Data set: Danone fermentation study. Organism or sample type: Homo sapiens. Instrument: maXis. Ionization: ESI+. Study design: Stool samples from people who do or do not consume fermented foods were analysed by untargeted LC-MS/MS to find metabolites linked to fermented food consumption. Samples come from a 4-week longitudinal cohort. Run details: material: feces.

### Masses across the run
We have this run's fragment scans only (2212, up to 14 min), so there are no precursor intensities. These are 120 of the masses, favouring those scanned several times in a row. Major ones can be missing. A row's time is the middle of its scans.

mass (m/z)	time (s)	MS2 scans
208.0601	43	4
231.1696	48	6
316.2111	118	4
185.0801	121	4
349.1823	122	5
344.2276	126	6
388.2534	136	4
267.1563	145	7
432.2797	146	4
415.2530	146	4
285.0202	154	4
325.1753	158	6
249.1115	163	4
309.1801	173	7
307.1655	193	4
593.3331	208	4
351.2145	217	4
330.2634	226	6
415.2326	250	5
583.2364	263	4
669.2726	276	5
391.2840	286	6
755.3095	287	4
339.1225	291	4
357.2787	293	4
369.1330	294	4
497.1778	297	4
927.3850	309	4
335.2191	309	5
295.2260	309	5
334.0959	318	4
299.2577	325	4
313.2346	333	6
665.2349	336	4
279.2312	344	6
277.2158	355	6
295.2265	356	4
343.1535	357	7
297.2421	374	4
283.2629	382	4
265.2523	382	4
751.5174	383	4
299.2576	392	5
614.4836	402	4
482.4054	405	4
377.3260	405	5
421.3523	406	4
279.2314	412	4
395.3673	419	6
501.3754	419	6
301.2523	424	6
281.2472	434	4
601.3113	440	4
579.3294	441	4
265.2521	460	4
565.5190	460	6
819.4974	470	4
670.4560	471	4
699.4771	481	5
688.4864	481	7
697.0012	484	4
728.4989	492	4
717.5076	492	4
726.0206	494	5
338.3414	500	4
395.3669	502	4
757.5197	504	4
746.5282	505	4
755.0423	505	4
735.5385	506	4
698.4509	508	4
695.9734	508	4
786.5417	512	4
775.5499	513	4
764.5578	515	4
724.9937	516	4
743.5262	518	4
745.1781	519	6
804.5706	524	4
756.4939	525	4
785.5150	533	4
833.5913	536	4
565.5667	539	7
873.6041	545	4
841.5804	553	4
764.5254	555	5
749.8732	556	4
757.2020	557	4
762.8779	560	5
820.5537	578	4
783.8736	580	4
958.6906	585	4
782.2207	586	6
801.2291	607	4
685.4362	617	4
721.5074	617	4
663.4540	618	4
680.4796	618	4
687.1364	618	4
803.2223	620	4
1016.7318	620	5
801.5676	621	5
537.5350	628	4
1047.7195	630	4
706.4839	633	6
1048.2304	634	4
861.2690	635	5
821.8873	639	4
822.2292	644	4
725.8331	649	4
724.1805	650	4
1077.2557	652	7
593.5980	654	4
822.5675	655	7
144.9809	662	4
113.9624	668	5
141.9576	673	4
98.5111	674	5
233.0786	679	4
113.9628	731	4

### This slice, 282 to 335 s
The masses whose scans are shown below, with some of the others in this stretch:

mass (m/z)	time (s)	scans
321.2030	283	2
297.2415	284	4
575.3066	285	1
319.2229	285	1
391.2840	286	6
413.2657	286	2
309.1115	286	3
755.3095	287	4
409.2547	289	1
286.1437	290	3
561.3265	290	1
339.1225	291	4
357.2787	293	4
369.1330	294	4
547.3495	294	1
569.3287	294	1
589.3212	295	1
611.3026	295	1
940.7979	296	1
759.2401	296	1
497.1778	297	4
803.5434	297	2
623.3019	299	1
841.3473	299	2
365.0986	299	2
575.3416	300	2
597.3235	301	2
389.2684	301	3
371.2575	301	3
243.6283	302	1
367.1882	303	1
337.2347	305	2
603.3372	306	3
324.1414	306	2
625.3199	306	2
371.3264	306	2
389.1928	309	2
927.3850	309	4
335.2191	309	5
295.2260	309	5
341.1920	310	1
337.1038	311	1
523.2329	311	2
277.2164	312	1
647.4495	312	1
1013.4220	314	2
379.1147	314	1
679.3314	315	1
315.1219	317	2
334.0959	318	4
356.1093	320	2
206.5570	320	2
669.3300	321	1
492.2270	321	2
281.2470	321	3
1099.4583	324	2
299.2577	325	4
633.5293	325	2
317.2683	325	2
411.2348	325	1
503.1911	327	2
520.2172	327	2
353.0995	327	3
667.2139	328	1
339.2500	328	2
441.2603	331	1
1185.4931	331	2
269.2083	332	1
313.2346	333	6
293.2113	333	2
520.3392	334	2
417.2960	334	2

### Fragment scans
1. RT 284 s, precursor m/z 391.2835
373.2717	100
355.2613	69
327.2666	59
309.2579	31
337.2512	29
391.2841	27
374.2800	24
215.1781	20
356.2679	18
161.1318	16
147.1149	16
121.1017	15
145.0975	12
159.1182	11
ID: [M+H]+ of C24H38O4. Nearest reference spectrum 12-Ketolithocholic acid, CC(CCC(=O)O)C1CCC2C3CCC4CC(O)CCC4(C)C3CC(=O)C12C; the fit is partial, so an isomer is as likely. Belongs to Steroids and steroid derivatives.
Annotated peaks:
  391.2841 = C24H39O4+ precursor
  373.2717 = C24H37O3+
  356.2679 = C24H36O2+•
  355.2613 = C24H35O2+
  337.2512 = C24H33O+
  327.2666 = C23H35O+
  215.1781 = C16H23+
  161.1318 = C12H17+

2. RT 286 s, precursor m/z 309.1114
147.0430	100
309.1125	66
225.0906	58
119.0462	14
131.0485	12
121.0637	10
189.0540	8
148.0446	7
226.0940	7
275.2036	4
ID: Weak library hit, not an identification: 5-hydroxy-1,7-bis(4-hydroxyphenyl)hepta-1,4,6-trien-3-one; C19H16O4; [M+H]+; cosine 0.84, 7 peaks.

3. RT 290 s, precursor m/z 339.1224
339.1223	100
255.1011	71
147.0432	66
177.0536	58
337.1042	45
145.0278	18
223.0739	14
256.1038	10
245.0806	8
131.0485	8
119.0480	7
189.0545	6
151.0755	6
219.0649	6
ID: C20H18O5, seen as [M+H]+. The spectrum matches Demethoxycurcumin, C(=Cc1ccc(O)c(OC)c1)C(=O)CC(=O)C=Cc1ccc(O)cc1 (MSI level 2).
Annotated peaks:
  339.1223 = C20H19O5+ precursor
  255.1011 = C16H15O3+
  223.0739 = C15H11O2+
  189.0545 = C11H9O3+
  177.0536 = C10H9O3+ feruloyl acylium
  151.0755 = C9H11O2+
  147.0432 = C9H7O2+ coumaroyl acylium
  145.0278 = C9H5O2+
  131.0485 = C9H7O+
  119.0480 = C8H7O+ (*C=Cc1ccc(O)cc1)

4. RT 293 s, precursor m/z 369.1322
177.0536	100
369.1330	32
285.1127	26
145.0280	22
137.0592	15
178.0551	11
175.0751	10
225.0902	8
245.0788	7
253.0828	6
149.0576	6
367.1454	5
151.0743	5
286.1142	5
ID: Likely curcumin, COc1cc(C=CC(=O)CC(=O)C=Cc2ccc(O)c(OC)c2)ccc1O (C21H20O6, [M+H]+). Estimated probability 0.83.
Annotated peaks:
  369.1330 = C21H21O6+ precursor
  245.0788 = C14H13O4+ (*C=CC(=O)CC(=O)C=Cc1ccc(O)c(OC)c1)
  225.0902 = C15H13O2+
  177.0536 = C10H9O3+ feruloyl acylium
  175.0751 = C11H11O2+
  151.0743 = C9H11O2+ (*C=Cc1ccc(O)c(OC)c1)
  145.0280 = C9H5O2+
  137.0592 = C8H9O2+
Possible structures for C21H20O6 [M+H]+ (probability):
  curcumin, COc1cc(C=CC(=O)CC(=O)C=Cc2ccc(O)c(OC)c2)ccc1O, p=83%
  not listed, p=17%

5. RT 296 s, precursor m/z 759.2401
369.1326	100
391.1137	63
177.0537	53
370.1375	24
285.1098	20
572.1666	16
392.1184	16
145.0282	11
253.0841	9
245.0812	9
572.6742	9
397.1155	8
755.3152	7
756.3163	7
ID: Comes out with scan 4, and together they fit one molecule, C21H20O6, as [M+H]+ there and [2M+Na]+ here. That would make the ion C42H40NaO12+.
Annotated peaks:
  572.1666 = C32H28O10+•
  369.1326 = C21H21O6+
  285.1098 = C17H17O4+
  253.0841 = C16H13O3+
  177.0537 = C10H9O3+
  145.0282 = C9H5O2+

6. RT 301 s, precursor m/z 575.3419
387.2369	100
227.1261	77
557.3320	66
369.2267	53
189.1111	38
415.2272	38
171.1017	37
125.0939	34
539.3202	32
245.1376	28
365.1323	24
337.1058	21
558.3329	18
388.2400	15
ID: Best ion formula, uncertain: C29H51O11+. A better scan would help confirm this.

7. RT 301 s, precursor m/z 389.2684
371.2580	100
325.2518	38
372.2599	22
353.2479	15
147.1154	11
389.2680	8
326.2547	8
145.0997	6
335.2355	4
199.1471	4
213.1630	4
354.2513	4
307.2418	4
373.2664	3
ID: Ion formula C24H37O4+; adduct and structure open. A better scan would help confirm this.

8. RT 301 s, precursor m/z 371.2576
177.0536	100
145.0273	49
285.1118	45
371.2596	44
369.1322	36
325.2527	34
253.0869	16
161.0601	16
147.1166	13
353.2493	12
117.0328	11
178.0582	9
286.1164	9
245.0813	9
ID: Ion formula C24H35O3+; adduct and structure open. A better scan would help confirm this. Estimated probability 0.97.
Annotated peaks:
  371.2596 = C24H35O3+ precursor
  177.0536 = C10H9O3+
  147.1166 = C11H15+
  145.0273 = C9H5O2+
  117.0328 = C8H5O+

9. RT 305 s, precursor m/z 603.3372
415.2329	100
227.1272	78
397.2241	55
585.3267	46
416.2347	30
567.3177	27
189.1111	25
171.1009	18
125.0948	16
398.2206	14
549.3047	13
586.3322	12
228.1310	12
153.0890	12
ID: Ion formula C30H51O12+; adduct and structure open. A better scan would help confirm this.

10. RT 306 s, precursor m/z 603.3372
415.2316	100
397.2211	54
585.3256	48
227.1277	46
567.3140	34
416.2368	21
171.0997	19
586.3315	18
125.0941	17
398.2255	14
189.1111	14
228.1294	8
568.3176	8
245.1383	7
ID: Best ion formula, uncertain: C30H51O12+.
Annotated peaks:
  585.3256 = C30H49O11+
  567.3140 = C30H47O10+
  415.2316 = C21H35O8+
  397.2211 = C21H33O7+
  189.1111 = C9H17O4+
  171.0997 = C9H15O3+

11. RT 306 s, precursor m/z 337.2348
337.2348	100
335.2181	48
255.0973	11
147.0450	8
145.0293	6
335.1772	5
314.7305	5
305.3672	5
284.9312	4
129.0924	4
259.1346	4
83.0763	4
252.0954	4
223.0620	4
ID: Best ion formula, uncertain: C18H34NaO4+. A better scan would help confirm this.

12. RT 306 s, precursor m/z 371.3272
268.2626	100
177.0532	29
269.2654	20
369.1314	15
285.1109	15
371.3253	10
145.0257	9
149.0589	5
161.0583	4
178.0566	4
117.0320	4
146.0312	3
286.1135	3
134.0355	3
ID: Best ion formula, uncertain: C21H43N2O3+. A better scan would help confirm this. Estimated probability 0.83.
Annotated peaks:
  371.3253 = C21H43N2O3+ precursor
  268.2626 = C17H34NO+
  149.0589 = C9H9O2+

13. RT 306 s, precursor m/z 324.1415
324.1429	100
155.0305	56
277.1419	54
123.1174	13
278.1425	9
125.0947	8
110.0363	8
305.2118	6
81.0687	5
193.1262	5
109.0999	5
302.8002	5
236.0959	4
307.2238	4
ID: Low-mass fragments fit 109.0999 C8H13+.

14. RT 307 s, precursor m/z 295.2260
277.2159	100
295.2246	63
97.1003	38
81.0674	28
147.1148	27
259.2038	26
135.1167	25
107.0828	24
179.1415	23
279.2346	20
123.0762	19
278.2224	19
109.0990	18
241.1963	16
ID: Ion formula C18H31O3+; adduct and structure open.

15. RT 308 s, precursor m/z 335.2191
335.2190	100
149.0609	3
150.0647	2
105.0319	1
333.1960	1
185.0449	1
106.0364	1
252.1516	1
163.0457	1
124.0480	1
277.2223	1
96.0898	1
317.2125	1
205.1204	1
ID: Ion formula C18H32NaO4+; adduct and structure open. A better scan would help confirm this.

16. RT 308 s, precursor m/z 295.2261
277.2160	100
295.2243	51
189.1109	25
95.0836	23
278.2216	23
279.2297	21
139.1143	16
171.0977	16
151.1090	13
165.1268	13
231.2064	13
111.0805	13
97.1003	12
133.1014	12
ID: Ion formula C18H31O3+; adduct and structure open.

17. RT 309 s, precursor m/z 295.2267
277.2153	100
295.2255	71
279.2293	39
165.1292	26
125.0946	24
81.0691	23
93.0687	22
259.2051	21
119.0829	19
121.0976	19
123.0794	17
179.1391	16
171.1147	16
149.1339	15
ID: Ion formula C18H31O3+; adduct and structure open.

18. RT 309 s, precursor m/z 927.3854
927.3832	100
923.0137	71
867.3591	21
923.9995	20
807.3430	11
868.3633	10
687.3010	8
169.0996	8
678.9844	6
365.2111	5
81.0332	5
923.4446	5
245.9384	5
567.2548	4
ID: Losses from the precursor: C2H4O2 to 867.3591. Low-mass fragments fit 169.0996 C13H13+, 81.0332 C5H5O+.

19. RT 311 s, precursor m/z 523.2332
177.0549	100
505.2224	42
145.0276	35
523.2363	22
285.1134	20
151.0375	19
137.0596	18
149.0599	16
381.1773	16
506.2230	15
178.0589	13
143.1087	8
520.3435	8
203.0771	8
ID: Low-mass fragments fit 137.0596 C8H9O2+.

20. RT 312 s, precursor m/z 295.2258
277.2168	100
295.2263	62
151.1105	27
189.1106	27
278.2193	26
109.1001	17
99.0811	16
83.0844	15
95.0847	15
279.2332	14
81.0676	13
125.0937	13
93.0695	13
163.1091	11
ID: Ion formula C18H31O3+; adduct and structure open.

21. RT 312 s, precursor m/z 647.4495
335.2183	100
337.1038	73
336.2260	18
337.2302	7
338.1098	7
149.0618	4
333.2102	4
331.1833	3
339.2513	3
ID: Ion formula C36H64NaO8+; adduct and structure open. Estimated probability 0.98.
Annotated peaks:
  335.2183 = C18H32NaO4+

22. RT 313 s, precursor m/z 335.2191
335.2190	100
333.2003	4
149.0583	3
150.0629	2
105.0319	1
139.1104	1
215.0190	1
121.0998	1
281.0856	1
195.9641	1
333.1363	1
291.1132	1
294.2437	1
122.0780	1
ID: Best ion formula, uncertain: C18H32NaO4+.

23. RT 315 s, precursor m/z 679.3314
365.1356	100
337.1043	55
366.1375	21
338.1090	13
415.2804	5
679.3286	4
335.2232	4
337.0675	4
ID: Best ion formula, uncertain: C33H52NaO13+. Another ion of the same compound would help confirm this. Estimated probability 0.63.
Annotated peaks:
  679.3286 = C33H52NaO13+ precursor
  365.1356 = C22H21O5+
  337.1043 = C20H17O5+

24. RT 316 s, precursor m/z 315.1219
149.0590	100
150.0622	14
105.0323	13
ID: [M+H]+ of C18H18O5; best candidate, uncertain: Diethylene glycol dibenzoate, O=C(OCCOCCOC(=O)c1ccccc1)c1ccccc1. Estimated probability 0.62.
Annotated peaks:
  149.0590 = C9H9O2+
  105.0323 = C7H5O+
Possible structures for C18H18O5 [M+H]+ (probability):
  Diethylene glycol dibenzoate, O=C(OCCOCCOC(=O)c1ccccc1)c1ccccc1, p=62%
  not listed, p=38%

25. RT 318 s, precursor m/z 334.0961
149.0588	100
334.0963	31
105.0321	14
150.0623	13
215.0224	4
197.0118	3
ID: No confident match or formula.

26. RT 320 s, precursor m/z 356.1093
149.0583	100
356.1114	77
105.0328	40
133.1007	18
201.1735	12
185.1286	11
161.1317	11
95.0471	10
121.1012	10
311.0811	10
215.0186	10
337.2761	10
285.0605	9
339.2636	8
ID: Low-mass fragments fit 161.1317 C12H17+, 133.1007 C10H13+, 121.1012 C9H13+. Candidate ion formulas, none certain: C15H22N3O3S2+ 0.17.

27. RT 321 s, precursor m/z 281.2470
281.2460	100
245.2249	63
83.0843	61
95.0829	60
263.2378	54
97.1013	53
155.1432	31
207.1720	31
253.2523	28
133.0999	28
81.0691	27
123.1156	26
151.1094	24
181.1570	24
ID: Ion formula C18H33O2+; adduct and structure open. A better scan would help confirm this.

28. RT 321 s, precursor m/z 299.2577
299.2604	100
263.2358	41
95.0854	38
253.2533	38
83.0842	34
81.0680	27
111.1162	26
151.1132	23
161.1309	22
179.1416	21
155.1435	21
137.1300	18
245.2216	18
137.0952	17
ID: Losses from the precursor: 2 H2O to 263.2358. Low-mass fragments fit 111.1162 C8H15+, 95.0854 C7H11+.

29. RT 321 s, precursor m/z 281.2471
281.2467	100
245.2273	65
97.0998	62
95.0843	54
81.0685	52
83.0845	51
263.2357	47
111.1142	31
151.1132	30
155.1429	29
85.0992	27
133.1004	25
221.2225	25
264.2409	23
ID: Ion formula C18H33O2+; adduct and structure open. Estimated probability 1.00. Likely class: Fatty Acyls.
Annotated peaks:
  281.2467 = C18H33O2+ precursor
  263.2357 = C18H31O+
  155.1429 = C10H19O+
  133.1004 = C10H13+
  97.0998 = C7H13+
  95.0843 = C7H11+
  83.0845 = C6H11+
  81.0685 = C6H9+

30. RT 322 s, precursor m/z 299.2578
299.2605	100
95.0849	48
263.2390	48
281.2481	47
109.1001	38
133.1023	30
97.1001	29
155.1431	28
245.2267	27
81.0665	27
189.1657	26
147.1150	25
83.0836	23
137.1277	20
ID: Low-mass fragments fit 109.1001 C8H13+, 97.1001 C7H13+, 95.0849 C7H11+.

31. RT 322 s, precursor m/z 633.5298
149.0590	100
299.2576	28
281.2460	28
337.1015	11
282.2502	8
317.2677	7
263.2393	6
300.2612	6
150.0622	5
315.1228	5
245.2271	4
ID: Best ion formula, uncertain: C36H73O8+. Estimated probability 0.67.
Annotated peaks:
  317.2677 = C18H37O4+
  299.2576 = C18H35O3+
  281.2460 = C18H33O2+
  149.0590 = C9H9O2+

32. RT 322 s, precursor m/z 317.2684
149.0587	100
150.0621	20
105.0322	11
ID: Ion C18H37O4+, likely [M+H]+ of C18H36O4; structure open.

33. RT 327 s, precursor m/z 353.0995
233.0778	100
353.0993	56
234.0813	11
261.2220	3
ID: Ion C18H18NaO6+, likely [M+Na]+ of C18H18O6; structure open. Estimated probability 0.88.
Annotated peaks:
  353.0993 = C18H18NaO6+ precursor
  233.0778 = C11H14NaO4+
Possible structures for C18H18O6 [M+Na]+ (probability):
  O=C(OCCOCCOC(=O)c1ccccc1O)c1ccccc1 (in silico), p=22%
  not listed, p=78%

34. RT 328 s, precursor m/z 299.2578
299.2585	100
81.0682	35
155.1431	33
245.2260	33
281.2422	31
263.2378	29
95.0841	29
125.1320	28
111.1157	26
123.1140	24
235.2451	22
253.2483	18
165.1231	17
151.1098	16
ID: Losses from the precursor: 3 H2O to 245.2260. Low-mass fragments fit 125.1320 C9H17+, 111.1157 C8H15+.

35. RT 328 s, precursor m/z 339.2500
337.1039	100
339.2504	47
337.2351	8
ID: Appears at about the same time as scan 32, and together they fit one molecule, C18H36O4, as [M+H]+ there and [M+Na]+ here. That would make the ion C18H36NaO4+.

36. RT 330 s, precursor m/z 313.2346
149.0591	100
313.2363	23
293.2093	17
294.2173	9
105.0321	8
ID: Ion formula C16H34NaO4+; adduct and structure open. Another ion of the same compound would help confirm this.

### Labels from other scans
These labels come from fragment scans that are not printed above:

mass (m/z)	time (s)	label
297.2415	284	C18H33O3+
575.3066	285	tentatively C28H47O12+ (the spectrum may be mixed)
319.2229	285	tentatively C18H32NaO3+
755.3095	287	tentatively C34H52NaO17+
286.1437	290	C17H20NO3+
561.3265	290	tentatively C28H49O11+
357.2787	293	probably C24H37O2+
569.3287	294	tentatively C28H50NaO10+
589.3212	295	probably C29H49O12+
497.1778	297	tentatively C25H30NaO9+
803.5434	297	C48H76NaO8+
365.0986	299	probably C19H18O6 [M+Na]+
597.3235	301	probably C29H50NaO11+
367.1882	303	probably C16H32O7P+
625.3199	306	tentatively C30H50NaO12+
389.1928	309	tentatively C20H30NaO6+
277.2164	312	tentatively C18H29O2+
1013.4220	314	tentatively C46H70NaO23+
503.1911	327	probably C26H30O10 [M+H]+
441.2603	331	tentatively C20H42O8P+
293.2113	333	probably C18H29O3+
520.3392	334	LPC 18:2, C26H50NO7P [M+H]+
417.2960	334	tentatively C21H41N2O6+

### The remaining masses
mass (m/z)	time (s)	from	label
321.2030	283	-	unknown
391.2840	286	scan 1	tentatively 12-Ketolithocholic acid or an isomer, C24H38O4 [M+H]+
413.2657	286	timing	probably [M+Na]+ of the molecule that gives 391.2840 (tentatively 12-Ketolithocholic acid or an isomer)
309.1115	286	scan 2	unknown
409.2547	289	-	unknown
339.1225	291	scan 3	putatively Demethoxycurcumin, C20H18O5 [M+H]+
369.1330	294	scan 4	likely curcumin, C21H20O6 [M+H]+
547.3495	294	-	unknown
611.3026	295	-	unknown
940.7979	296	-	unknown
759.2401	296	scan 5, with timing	probably [2M+Na]+ of the molecule that gives 369.1330 (likely curcumin)
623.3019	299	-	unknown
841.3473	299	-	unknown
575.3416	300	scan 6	tentatively C29H51O11+
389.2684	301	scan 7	probably C24H37O4+
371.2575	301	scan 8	probably C24H35O3+
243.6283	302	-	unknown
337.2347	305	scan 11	tentatively C18H34NaO4+
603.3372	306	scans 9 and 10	probably C30H51O12+
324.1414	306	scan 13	unknown
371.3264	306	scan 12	tentatively C21H43N2O3+
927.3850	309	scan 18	unknown
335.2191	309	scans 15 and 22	probably C18H32NaO4+
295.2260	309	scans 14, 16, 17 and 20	probably C18H31O3+
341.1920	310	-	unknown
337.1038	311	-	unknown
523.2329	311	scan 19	unknown
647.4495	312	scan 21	C36H64NaO8+
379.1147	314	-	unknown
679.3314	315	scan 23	tentatively C33H52NaO13+
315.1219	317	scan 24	tentatively Diethylene glycol dibenzoate, C18H18O5 [M+H]+, usually a lab contaminant
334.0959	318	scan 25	unknown
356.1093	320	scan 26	unknown
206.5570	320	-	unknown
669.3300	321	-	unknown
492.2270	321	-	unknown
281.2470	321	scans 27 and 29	probably C18H33O2+
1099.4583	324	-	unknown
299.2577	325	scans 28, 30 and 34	unknown
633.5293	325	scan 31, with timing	probably [2M+H]+ of the molecule that gives 317.2683 (C18H36O4)
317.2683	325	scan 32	probably C18H36O4 [M+H]+
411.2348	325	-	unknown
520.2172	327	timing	probably [M+NH4]+ of the molecule that gives 503.1911 (C26H30O10)
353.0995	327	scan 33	probably C18H18O6 [M+Na]+
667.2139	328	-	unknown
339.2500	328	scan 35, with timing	probably [M+Na]+ of the molecule that gives 317.2683 (C18H36O4)
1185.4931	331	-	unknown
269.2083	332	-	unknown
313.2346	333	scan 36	probably C16H34NaO4+

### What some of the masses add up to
- At 286 s, 2 masses probably come from one molecule, tentatively 12-Ketolithocholic acid or an isomer (C24H38O4): 391.2840 [M+H]+ and 413.2657 [M+Na]+.
- At 294 s, 2 masses probably come from one molecule, likely curcumin (C21H20O6): 369.1330 [M+H]+ and 759.2401 [2M+Na]+.
- At 325 s, 3 masses probably come from one molecule, C18H36O4: 317.2683 [M+H]+, 339.2500 [M+Na]+ and 633.5293 [2M+H]+.
- At 327 s, 2 masses probably come from one molecule, C26H30O10: 503.1911 [M+H]+ and 520.2172 [M+NH4]+.